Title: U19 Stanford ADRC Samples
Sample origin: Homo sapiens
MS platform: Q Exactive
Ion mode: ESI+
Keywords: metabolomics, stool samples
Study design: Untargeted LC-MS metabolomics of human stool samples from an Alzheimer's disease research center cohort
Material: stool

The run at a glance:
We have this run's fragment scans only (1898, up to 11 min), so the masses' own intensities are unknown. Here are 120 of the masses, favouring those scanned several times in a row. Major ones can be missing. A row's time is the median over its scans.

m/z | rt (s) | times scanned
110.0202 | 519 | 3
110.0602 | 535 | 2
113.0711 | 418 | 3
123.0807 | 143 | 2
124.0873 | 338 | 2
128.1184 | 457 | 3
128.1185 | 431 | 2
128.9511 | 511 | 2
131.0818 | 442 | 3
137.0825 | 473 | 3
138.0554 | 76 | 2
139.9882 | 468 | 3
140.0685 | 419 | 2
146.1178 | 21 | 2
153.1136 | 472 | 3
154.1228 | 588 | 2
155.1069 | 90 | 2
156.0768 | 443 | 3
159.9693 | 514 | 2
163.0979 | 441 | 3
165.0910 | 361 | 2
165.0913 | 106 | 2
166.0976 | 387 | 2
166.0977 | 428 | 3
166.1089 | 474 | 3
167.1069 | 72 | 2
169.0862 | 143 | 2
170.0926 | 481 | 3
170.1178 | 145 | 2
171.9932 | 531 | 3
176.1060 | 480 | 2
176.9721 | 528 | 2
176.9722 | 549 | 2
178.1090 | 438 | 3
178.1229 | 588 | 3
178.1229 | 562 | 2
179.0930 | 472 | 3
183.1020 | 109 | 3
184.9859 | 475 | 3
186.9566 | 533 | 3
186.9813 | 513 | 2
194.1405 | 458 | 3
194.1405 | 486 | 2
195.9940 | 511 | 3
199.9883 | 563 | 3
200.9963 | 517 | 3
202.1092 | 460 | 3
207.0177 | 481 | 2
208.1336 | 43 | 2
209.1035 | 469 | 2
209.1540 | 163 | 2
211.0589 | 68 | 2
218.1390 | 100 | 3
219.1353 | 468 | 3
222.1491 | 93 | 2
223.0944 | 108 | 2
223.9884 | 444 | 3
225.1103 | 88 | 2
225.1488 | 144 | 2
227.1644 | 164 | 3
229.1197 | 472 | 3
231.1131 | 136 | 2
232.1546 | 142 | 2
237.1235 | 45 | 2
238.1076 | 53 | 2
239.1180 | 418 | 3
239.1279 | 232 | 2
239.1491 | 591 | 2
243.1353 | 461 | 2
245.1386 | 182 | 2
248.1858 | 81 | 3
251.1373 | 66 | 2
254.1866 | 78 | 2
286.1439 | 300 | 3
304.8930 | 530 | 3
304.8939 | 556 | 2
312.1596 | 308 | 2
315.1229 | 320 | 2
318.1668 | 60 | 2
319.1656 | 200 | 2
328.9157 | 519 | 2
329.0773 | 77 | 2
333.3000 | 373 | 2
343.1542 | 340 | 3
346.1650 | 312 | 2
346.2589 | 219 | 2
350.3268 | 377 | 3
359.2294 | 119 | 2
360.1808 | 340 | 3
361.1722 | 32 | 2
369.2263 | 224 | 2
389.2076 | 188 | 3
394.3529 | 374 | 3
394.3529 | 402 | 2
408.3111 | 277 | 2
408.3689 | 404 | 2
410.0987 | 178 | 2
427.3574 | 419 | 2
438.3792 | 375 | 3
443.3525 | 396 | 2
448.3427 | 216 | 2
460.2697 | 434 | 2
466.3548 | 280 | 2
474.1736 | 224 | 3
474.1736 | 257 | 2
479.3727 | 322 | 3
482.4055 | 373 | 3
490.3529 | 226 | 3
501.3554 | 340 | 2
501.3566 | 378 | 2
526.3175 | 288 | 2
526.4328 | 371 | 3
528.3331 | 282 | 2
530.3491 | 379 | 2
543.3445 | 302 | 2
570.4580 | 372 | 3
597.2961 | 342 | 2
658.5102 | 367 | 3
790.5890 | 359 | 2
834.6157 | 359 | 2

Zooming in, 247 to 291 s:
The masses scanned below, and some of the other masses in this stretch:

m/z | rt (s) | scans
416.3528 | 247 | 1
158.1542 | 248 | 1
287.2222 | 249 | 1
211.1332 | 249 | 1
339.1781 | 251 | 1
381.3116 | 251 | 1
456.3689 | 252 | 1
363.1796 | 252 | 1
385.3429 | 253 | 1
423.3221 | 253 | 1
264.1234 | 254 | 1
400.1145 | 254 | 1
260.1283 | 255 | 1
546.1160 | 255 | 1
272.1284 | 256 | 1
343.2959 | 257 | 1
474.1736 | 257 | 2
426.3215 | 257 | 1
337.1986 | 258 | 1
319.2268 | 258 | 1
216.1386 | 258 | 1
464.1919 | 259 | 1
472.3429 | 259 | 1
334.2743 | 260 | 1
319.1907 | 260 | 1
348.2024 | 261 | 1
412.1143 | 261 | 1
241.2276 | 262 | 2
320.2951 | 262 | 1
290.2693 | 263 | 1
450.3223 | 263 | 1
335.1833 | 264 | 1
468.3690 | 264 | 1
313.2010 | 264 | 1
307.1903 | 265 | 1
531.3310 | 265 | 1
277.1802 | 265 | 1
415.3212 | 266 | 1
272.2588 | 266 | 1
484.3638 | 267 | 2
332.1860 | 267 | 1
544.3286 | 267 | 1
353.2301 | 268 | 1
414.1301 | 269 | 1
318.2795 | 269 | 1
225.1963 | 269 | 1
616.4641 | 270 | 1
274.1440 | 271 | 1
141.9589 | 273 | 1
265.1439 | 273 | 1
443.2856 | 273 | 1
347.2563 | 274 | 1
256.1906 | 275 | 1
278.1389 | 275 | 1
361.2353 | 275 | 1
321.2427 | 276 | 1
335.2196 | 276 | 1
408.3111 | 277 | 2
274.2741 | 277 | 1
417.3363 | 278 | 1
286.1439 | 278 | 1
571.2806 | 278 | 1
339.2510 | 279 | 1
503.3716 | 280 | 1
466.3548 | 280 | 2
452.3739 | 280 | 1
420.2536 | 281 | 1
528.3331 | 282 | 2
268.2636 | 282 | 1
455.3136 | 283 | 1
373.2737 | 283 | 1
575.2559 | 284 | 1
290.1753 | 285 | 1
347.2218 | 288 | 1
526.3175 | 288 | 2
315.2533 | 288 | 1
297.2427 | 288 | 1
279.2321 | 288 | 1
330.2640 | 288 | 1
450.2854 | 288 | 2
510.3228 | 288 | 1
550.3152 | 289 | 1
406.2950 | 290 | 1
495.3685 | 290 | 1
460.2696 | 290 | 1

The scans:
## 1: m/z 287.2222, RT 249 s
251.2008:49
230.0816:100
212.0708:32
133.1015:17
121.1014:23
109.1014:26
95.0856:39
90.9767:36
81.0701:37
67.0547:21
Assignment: C16H31O4+; most likely C16H30O4 as [M+H]+. No structure assigned.
Fragment ions: 67.0547 C5H7+; 81.0701 C6H9+; 95.0856 C7H11+; 109.1014 C8H13+; 121.1014 C9H13+; 133.1015 C10H13+; 251.2008 C16H27O2+ (2 H2O lost)

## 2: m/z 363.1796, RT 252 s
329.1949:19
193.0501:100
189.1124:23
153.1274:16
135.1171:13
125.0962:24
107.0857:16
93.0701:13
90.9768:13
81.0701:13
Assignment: Small ions: 153.1274 C10H17O+, 135.1171 C10H15+, 125.0962 C8H13O+, 107.0857 C8H11+, 93.0701 C7H9+, 81.0701 C6H9+. Candidate ion formulas, none certain: C20H27O6+ 0.23. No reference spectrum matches.

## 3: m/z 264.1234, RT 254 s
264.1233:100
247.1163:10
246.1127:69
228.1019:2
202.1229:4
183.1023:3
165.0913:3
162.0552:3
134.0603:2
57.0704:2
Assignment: C14H18NO4+; most likely C14H17NO4 as [M+H]+. No structure assigned.
Fragment ions: 162.0552 C9H8NO2+; 165.0913 C10H13O2+ (C4H5NO2 lost); 183.1023 C10H15O3+ (C4H3NO lost); 202.1229 C13H16NO+ (CH2O3 lost); 246.1127 C14H16NO3+ (H2O lost); 264.1233 C14H18NO4+ precursor

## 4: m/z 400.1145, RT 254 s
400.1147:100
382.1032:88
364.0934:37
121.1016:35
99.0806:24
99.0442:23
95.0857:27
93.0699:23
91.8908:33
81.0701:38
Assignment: Best formula C19H17N3O7 as [M+H]+; not identified further.
Fragment ions: 81.0701 C6H9+; 93.0699 C7H9+; 95.0857 C7H11+; 99.0442 C5H7O2+; 99.0806 C6H11O+; 121.1016 C9H13+; 364.0934 C19H14N3O5+ (2 H2O lost); 382.1032 C19H16N3O6+ (H2O lost); 400.1147 C19H18N3O7+ precursor

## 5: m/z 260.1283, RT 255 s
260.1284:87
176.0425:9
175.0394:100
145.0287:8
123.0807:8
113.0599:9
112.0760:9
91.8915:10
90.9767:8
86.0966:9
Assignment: The ion is C15H18NO3+.
Fragment ions: 86.0966 C5H12N+; 112.0760 C6H10NO+; 113.0599 C6H9O2+; 123.0807 C8H11O+; 145.0287 C9H5O2+; 175.0394 C10H7O3+ (C5H11N lost); 260.1284 C15H18NO3+ precursor

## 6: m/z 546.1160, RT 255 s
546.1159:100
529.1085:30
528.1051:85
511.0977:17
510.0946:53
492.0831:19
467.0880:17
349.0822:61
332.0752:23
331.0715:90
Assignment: Mass differences fit H2O to 528.1051, 2 H2O to 510.0946. No confident formula. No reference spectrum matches.

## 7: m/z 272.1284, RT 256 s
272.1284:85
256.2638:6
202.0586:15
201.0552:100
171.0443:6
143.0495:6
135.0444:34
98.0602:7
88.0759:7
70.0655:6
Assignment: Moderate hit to Piperyline, O=C(C=CC=Cc1ccc2c(c1)OCO2)N1CCCC1; C16H17NO3 as [M+H]+. The formula is firmer than the structure.
Fragment ions: 98.0602 C5H8NO+; 135.0444 C8H7O2+; 143.0495 C10H7O+; 171.0443 C11H7O2+; 201.0552 C12H9O3+ (C4H9N lost); 272.1284 C16H18NO3+ precursor

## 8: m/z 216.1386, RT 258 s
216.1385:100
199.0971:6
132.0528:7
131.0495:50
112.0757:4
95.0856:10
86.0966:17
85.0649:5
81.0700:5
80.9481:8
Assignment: [M+H]+ of C14H17NO; best candidate, uncertain: N-Cinnamoylpiperidine, O=C(C=Cc1ccccc1)N1CCCCC1.
Ranked candidates for C14H17NO [M+H]+: N-Cinnamoylpiperidine, O=C(C=Cc1ccccc1)N1CCCCC1, p=0.62; something else, p=0.38
Fragment ions: 81.0700 C6H9+; 85.0649 C5H9O+; 86.0966 C5H12N+; 95.0856 C7H11+; 112.0757 C6H10NO+; 131.0495 C9H7O+ (C5H11N lost); 216.1385 C14H18NO+ precursor

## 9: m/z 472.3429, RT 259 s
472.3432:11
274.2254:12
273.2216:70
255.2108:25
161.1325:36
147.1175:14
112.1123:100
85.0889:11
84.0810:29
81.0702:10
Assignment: Tentative composition C29H46NO4+.
Fragment ions: 81.0702 C6H9+; 84.0810 C5H10N+; 112.1123 C7H14N+; 147.1175 C11H15+; 161.1325 C12H17+; 255.2108 C19H27+; 273.2216 C19H29O+; 472.3432 C29H46NO4+ precursor

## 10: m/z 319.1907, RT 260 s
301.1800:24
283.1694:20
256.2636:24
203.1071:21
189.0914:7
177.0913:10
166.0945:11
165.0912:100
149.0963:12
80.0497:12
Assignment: C19H27O4+; most likely C19H26O4 as [M+H]+. No structure assigned.
Ranked candidates for C19H26O4 [M+H]+: Cc1c(C)c2c(c(C)c1O)C=CC(C)(CCCC(C)C(=O)O)O2 (in silico), p=0.12; something else, p=0.88
Fragment ions: 149.0963 C10H13O+; 165.0912 C10H13O2+; 177.0913 C11H13O2+; 189.0914 C12H13O2+; 203.1071 C13H15O2+; 283.1694 C19H23O2+ (2 H2O lost); 301.1800 C19H25O3+ (H2O lost)

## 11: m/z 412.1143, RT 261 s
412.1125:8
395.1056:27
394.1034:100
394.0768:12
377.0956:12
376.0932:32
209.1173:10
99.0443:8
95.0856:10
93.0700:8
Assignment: Ion C20H18N3O7+; neutral C20H17N3O7, RDBE 14; structure open.
Fragment ions: 93.0700 C7H9+; 95.0856 C7H11+; 99.0443 C5H7O2+; 376.0932 C20H14N3O5+ (2 H2O lost); 394.1034 C20H16N3O6+ (H2O lost); 412.1125 C20H18N3O7+ precursor

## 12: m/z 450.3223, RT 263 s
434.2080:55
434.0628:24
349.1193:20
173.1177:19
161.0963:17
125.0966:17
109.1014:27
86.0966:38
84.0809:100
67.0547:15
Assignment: Tentative composition C26H44NO5+.
Fragment ions: 67.0547 C5H7+; 84.0809 C5H10N+; 86.0966 C5H12N+; 109.1014 C8H13+; 125.0966 C8H13O+; 161.0963 C11H13O+; 173.1177 C9H17O3+

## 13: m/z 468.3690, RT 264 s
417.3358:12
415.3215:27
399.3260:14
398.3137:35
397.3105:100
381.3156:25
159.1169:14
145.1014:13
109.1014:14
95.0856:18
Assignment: Likely trihydroxycholestanoic acid, CC(CCCC(C)C1CCC2C3C(O)CC4CC(O)CCC4(C)C3CC(O)C12C)C(=O)O (C27H46O5, [M+NH4]+).
Ranked candidates for C27H46O5 [M+NH4]+: trihydroxycholestanoic acid, CC(CCCC(C)C1CCC2C3C(O)CC4CC(O)CCC4(C)C3CC(O)C12C)C(=O)O, p=0.75; CC(CCCC(C)C1CC(O)C2C3C(O)CC4CC(O)CCC4(C)C3CCC12C)C(=O)O, p=0.03; something else, p=0.22
Fragment ions: 95.0856 C7H11+; 109.1014 C8H13+; 145.1014 C11H13+; 159.1169 C12H15+; 397.3105 C27H41O2+; 415.3215 C27H43O3+ (2 H2O + NH3 lost)

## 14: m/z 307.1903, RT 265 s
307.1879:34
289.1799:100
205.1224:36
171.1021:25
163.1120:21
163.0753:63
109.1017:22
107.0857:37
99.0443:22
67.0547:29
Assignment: The ion is C18H27O4+.
Fragment ions: 67.0547 C5H7+; 99.0443 C5H7O2+; 107.0857 C8H11+; 109.1017 C8H13+; 163.0753 C10H11O2+; 163.1120 C11H15O+; 171.1021 C9H15O3+; 205.1224 C13H17O2+; 289.1799 C18H25O3+ (H2O lost); 307.1879 C18H27O4+ precursor

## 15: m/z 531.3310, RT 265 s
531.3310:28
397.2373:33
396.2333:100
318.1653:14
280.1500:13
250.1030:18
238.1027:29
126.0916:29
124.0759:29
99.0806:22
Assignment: Small ions: 126.0916 C7H12NO+, 124.0759 C7H10NO+, 99.0806 C6H11O+. No confident formula. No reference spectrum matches.

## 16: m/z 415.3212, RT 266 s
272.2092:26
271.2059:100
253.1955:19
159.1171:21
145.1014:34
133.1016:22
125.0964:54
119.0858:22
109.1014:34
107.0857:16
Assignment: Appears at about the same time as scan 13, and together they fit one molecule, C27H46O5, as [M+NH4]+ there and [M+H-2H2O]+ here. So this ion is probably C27H43O3+.
Fragment ions: 107.0857 C8H11+; 109.1014 C8H13+; 119.0858 C9H11+; 125.0964 C8H13O+; 133.1016 C10H13+; 145.1014 C11H13+; 159.1171 C12H15+; 253.1955 C19H25+; 271.2059 C19H27O+

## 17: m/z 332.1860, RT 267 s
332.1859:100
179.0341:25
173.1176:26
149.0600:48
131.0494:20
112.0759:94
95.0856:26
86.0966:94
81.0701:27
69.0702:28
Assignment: The ion is C19H26NO4+.
Fragment ions: 69.0702 C5H9+; 81.0701 C6H9+; 86.0966 C5H12N+; 95.0856 C7H11+; 112.0759 C6H10NO+; 131.0494 C9H7O+; 149.0600 C9H9O2+; 173.1176 C9H17O3+; 179.0341 C9H7O4+; 332.1859 C19H26NO4+ precursor

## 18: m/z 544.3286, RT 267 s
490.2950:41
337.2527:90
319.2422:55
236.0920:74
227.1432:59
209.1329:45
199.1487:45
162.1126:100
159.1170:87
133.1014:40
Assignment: C31H46NO7+; most likely C31H45NO7 as [M+H]+. No structure assigned. Likely class: Steroids and steroid derivatives.
Ranked candidates for C31H45NO7 [M+H]+: CC(CCC(=O)Nc1ccc(O)c(C(=O)O)c1)C1CCC2C3C(O)CC4CC(O)CCC4(C)C3CC(O)C12C (in silico), p=0.17; something else, p=0.83
Fragment ions: 133.1014 C10H13+; 159.1170 C12H15+; 162.1126 C7H16NO3+; 199.1487 C15H19+; 209.1329 C16H17+; 227.1432 C16H19O+; 236.0920 C12H14NO4+; 319.2422 C24H31+; 337.2527 C24H33O+; 490.2950 C31H40NO4+ (3 H2O lost)

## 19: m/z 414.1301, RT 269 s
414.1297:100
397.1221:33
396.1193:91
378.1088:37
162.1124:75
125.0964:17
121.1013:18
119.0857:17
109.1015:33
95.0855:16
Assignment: Tentative composition C20H20N3O7+.
Fragment ions: 95.0855 C7H11+; 109.1015 C8H13+; 119.0857 C9H11+; 121.1013 C9H13+; 125.0964 C8H13O+; 378.1088 C20H16N3O5+ (2 H2O lost); 396.1193 C20H18N3O6+ (H2O lost); 414.1297 C20H20N3O7+ precursor

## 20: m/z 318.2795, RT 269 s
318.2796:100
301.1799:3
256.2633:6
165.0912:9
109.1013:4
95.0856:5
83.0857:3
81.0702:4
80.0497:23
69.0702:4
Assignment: Tentative composition C21H36NO+.
Ranked candidates for C21H36NO [M]+: CC(=O)CCCCCCCCCCCCCC[n+]1ccccc1 (in silico), p=0.06; 16-pyridin-1-ium-1-ylhexadecanal, O=CCCCCCCCCCCCCCCC[n+]1ccccc1, p=0.05; something else, p=0.89
Fragment ions: 69.0702 C5H9+; 80.0497 C5H6N+; 81.0702 C6H9+; 83.0857 C6H11+; 95.0856 C7H11+; 109.1013 C8H13+; 318.2796 C21H36NO+ precursor

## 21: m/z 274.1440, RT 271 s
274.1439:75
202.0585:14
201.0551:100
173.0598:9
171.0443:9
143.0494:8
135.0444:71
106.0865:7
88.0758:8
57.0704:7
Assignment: [M+H]+ of Piperlonguminine (C16H19NO3); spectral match. CC(C)CNC(=O)C=CC=Cc1ccc2c(c1)OCO2.
Fragment ions: 57.0704 C4H9+; 135.0444 C8H7O2+; 143.0494 C10H7O+; 171.0443 C11H7O2+; 173.0598 C11H9O2+; 201.0551 C12H9O3+ (C4H11N lost); 274.1439 C16H20NO3+ precursor

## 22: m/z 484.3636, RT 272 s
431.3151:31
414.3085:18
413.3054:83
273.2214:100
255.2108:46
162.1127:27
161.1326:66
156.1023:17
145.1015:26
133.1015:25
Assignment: Tentative composition C27H50NO6+.
Fragment ions: 133.1015 C10H13+; 145.1015 C11H13+; 156.1023 C8H14NO2+; 161.1326 C12H17+; 162.1127 C7H16NO3+; 255.2108 C19H27+; 413.3054 C27H41O3+; 431.3151 C27H43O4+ (2 H2O + NH3 lost)

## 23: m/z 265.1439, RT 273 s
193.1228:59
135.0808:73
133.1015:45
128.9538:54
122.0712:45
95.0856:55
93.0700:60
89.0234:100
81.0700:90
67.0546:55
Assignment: C15H21O4+; most likely C15H20O4 as [M+H]+. No structure assigned.
Fragment ions: 67.0546 C5H7+; 81.0700 C6H9+; 89.0234 C3H5O3+; 93.0700 C7H9+; 95.0856 C7H11+; 133.1015 C10H13+; 135.0808 C9H11O+; 193.1228 C12H17O2+ (C3H4O2 lost)

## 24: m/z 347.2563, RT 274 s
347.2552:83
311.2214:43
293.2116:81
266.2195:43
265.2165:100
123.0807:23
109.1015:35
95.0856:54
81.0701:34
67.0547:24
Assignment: Small ions: 123.0807 C8H11O+, 109.1015 C8H13+, 95.0856 C7H11+, 81.0701 C6H9+, 67.0547 C5H7+. Candidate ion formulas, none certain: C20H36NaO3+ 0.09. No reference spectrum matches.

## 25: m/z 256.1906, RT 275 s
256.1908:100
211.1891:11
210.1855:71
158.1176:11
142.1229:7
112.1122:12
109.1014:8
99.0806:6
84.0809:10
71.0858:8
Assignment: C14H26NO3+; most likely C14H25NO3 as [M+H]+. No structure assigned.
Fragment ions: 71.0858 C5H11+; 84.0809 C5H10N+; 99.0806 C6H11O+; 109.1014 C8H13+; 112.1122 C7H14N+; 142.1229 C8H16NO+; 158.1176 C8H16NO2+ (C6H10O lost); 210.1855 C13H24NO+ (CH2O2 lost); 256.1908 C14H26NO3+ precursor

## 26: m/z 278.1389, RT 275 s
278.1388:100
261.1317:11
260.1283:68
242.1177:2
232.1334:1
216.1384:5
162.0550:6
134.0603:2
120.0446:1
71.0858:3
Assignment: C15H20NO4+; most likely C15H19NO4 as [M+H]+. No structure assigned.
Fragment ions: 71.0858 C5H11+; 162.0550 C9H8NO2+; 216.1384 C14H18NO+ (CH2O3 lost); 260.1283 C15H18NO3+ (H2O lost); 278.1388 C15H20NO4+ precursor

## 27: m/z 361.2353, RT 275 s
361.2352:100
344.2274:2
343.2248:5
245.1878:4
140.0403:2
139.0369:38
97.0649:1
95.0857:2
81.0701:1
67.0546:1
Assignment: C20H34NaO4+; most likely C20H34O4 as [M+Na]+. No structure assigned.
Fragment ions: 95.0857 C7H11+; 139.0369 C5H8NaO3+; 245.1878 C15H26NaO+; 343.2248 C20H32NaO3+ (H2O lost); 361.2352 C20H34NaO4+ precursor

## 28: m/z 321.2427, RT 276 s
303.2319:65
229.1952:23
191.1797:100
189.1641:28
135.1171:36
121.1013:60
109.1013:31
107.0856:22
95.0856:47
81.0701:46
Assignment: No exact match. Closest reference: Sclareolide, CC1(C)CCCC2(C)C1CCC1(C)OC(=O)CC12 ([M+H]+ 251.2006), shifted by +70.0419 (+C4H6O). Likely C20H32O3, observed as [M+H]+. Treat the relationship as a lead only.
Fragment ions: 81.0701 C6H9+; 95.0856 C7H11+; 107.0856 C8H11+; 109.1013 C8H13+; 121.1013 C9H13+; 135.1171 C10H15+; 189.1641 C14H21+; 191.1797 C14H23+; 303.2319 C20H31O2+ (H2O lost)

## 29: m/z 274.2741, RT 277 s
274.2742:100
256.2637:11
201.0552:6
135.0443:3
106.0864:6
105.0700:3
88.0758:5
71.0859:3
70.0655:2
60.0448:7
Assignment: The ion is C16H36NO2+. Likely class: Fatty Acyls.
Fragment ions: 60.0448 C2H6NO+; 70.0655 C4H8N+; 71.0859 C5H11+; 88.0758 C4H10NO+; 106.0864 C4H12NO2+; 256.2637 C16H34NO+ (H2O lost); 274.2742 C16H36NO2+ precursor

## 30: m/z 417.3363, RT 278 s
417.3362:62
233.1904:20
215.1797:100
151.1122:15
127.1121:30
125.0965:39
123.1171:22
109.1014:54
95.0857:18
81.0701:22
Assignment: The ion is C27H45O3+.
Fragment ions: 81.0701 C6H9+; 95.0857 C7H11+; 109.1014 C8H13+; 123.1171 C9H15+; 125.0965 C8H13O+; 127.1121 C8H15O+; 151.1122 C10H15O+; 215.1797 C16H23+; 233.1904 C16H25O+; 417.3362 C27H45O3+ precursor

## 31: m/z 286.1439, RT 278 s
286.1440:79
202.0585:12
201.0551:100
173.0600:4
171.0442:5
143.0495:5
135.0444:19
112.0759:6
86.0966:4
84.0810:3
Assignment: Piperine, C17H19NO3, [M+H]+, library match (level 2). SMILES O=C(C=CC=Cc1ccc2c(c1)OCO2)N1CCCCC1.
Fragment ions: 84.0810 C5H10N+ tetrahydropyridinium (piperidine type); 86.0966 C5H12N+; 112.0759 C6H10NO+; 135.0444 C8H7O2+; 143.0495 C10H7O+; 171.0442 C11H7O2+; 173.0600 C11H9O2+; 201.0551 C12H9O3+ (C5H11N lost); 286.1440 C17H20NO3+ precursor

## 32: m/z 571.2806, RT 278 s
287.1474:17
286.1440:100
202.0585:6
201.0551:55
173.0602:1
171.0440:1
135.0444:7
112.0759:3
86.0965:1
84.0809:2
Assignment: Elutes with scan 31, and the two masses fit one molecule, C17H19NO3, as [M+H]+ there and [2M+H]+ here. The ion is then C34H39N2O6+.
Fragment ions: 135.0444 C8H7O2+; 201.0551 C12H9O3+; 286.1440 C17H20NO3+

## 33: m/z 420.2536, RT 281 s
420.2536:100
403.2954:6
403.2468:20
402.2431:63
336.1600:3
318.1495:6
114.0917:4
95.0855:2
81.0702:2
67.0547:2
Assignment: C27H34NO3+; most likely C27H33NO3 as [M+H]+. No structure assigned.
Fragment ions: 114.0917 C6H12NO+; 318.1495 C21H20NO2+; 336.1600 C21H22NO3+ (C6H12 lost); 402.2431 C27H32NO2+ (H2O lost); 420.2536 C27H34NO3+ precursor

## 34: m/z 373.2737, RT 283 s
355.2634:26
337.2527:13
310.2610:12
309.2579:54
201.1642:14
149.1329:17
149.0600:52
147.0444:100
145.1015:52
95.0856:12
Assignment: The ion is C24H37O3+.
Fragment ions: 95.0856 C7H11+; 145.1015 C11H13+; 147.0444 C9H7O2+; 149.0600 C9H9O2+; 149.1329 C11H17+; 201.1642 C15H21+; 309.2579 C23H33+ (CH2O2 + H2O lost); 337.2527 C24H33O+ (2 H2O lost); 355.2634 C24H35O2+ (H2O lost)

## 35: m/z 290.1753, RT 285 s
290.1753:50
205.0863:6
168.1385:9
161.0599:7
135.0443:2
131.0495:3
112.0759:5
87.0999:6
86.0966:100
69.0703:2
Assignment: [M+H]+ of Tetrahydropiperine (C17H23NO3); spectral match. O=C(CCCCc1ccc2c(c1)OCO2)N1CCCCC1 Stereochemistry is not determined.
Fragment ions: 69.0703 C5H9+; 86.0966 C5H12N+; 112.0759 C6H10NO+; 131.0495 C9H7O+; 135.0443 C8H7O2+ methylenedioxybenzyl or methoxybenzoyl; 161.0599 C10H9O2+; 168.1385 C10H18NO+; 205.0863 C12H13O3+ (C5H11N lost); 290.1753 C17H24NO3+ precursor

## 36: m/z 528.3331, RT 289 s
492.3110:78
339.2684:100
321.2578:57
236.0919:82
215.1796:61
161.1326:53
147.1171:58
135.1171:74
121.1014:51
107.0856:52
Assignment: C31H46NO6+; most likely C31H45NO6 as [M+H]+. No structure assigned. Likely class: Steroids and steroid derivatives.
Ranked candidates for C31H45NO6 [M+H]+: CC(CCC(=O)Nc1ccc(O)c(C(=O)O)c1)C1CCC2C3CCC4CC(O)CCC4(C)C3CC(O)C12C (in silico), p=0.15; CC(CCC(=O)Nc1ccc(O)c(C(=O)O)c1)C1CCC2C3C(O)CC4CC(O)CCC4(C)C3CCC12C, p=0.06; something else, p=0.79
Fragment ions: 107.0856 C8H11+; 121.1014 C9H13+; 135.1171 C10H15+; 147.1171 C11H15+; 161.1326 C12H17+; 215.1796 C16H23+; 236.0919 C12H14NO4+; 321.2578 C24H33+; 339.2684 C24H35O+; 492.3110 C31H42NO4+ (2 H2O lost)

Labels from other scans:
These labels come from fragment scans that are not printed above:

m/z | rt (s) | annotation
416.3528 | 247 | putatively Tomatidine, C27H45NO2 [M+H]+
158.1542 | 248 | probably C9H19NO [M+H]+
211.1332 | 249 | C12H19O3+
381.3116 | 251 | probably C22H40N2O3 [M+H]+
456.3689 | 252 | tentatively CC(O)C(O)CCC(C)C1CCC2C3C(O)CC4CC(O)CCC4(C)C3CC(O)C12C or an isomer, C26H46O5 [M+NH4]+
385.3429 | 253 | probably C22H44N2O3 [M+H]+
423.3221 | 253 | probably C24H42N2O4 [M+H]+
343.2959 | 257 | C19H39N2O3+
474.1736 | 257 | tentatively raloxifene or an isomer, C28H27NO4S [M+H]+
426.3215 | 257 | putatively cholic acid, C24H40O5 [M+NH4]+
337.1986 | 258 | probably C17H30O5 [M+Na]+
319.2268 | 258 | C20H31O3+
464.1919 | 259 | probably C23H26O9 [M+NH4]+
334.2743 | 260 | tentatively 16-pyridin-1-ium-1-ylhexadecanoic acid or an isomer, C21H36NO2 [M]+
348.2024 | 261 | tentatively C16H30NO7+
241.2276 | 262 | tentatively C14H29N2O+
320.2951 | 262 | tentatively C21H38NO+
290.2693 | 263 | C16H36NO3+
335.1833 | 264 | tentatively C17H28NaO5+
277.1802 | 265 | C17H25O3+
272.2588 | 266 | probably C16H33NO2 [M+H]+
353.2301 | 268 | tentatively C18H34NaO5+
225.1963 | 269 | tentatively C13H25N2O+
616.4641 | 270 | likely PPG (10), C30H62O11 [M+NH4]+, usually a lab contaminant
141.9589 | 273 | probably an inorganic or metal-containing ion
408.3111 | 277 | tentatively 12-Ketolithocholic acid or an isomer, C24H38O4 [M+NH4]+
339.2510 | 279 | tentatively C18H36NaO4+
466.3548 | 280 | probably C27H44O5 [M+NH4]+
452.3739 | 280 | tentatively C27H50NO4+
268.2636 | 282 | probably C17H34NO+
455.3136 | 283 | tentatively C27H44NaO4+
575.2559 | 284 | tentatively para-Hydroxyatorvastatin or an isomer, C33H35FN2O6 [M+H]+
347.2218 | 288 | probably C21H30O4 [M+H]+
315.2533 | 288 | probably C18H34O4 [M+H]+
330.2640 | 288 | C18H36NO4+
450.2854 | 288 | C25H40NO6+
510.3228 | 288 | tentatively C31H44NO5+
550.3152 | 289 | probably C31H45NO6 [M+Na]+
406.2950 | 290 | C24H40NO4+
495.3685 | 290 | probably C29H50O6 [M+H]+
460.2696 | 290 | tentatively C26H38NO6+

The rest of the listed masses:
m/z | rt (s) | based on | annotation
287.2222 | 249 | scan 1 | probably C16H30O4 [M+H]+
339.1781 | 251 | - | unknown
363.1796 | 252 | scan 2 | unknown
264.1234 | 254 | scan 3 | probably C14H17NO4 [M+H]+
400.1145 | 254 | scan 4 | probably C19H17N3O7 [M+H]+
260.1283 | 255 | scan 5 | C15H18NO3+
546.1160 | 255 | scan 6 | unknown
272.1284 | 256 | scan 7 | tentatively Piperyline or an isomer, C16H17NO3 [M+H]+
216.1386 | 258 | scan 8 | tentatively N-Cinnamoylpiperidine, C14H17NO [M+H]+
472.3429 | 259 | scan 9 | tentatively C29H46NO4+
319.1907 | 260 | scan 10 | probably C19H26O4 [M+H]+
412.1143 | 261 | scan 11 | C20H18N3O7+
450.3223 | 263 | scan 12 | tentatively C26H44NO5+
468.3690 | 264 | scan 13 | likely trihydroxycholestanoic acid, C27H46O5 [M+NH4]+
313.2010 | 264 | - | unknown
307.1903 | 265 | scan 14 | C18H27O4+
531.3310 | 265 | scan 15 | unknown
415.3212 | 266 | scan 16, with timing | probably [M+H-2H2O]+ of the molecule that gives 468.3690 (likely trihydroxycholestanoic acid)
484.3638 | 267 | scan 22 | tentatively C27H50NO6+
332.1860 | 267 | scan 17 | C19H26NO4+
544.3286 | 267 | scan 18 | probably C31H45NO7 [M+H]+
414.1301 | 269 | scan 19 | tentatively C20H20N3O7+
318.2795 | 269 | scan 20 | tentatively C21H36NO+
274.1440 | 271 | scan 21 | putatively Piperlonguminine, C16H19NO3 [M+H]+
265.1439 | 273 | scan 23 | probably C15H20O4 [M+H]+
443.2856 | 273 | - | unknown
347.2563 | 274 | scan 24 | unknown
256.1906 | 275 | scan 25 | probably C14H25NO3 [M+H]+
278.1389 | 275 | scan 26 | probably C15H19NO4 [M+H]+
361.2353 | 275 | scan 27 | probably C20H34O4 [M+Na]+
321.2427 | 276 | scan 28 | probably C20H32O3 [M+H]+
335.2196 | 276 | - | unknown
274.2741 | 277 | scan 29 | C16H36NO2+
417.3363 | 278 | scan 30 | C27H45O3+
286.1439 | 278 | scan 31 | putatively Piperine, C17H19NO3 [M+H]+
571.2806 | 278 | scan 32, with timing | probably [2M+H]+ of the molecule that gives 286.1439 (putatively Piperine)
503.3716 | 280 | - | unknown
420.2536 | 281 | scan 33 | probably C27H33NO3 [M+H]+
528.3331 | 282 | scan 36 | probably C31H45NO6 [M+H]+
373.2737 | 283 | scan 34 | C24H37O3+
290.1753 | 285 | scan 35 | putatively Tetrahydropiperine, C17H23NO3 [M+H]+
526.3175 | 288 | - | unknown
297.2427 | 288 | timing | probably [M+H-H2O]+ of the molecule that gives 315.2533 (C18H34O4)
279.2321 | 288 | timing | probably [M+H-2H2O]+ of the molecule that gives 315.2533 (C18H34O4)

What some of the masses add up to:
- At 264 s, 2 masses probably come from one molecule, likely trihydroxycholestanoic acid (C27H46O5): 468.3690 [M+NH4]+ and 415.3212 [M+H-2H2O]+.
- At 278 s, 2 masses probably come from one molecule, putatively Piperine (C17H19NO3): 286.1439 [M+H]+ and 571.2806 [2M+H]+.
- At 288 s, 3 masses probably come from one molecule, C18H34O4: 315.2533 [M+H]+, 297.2427 [M+H-H2O]+ and 279.2321 [M+H-2H2O]+.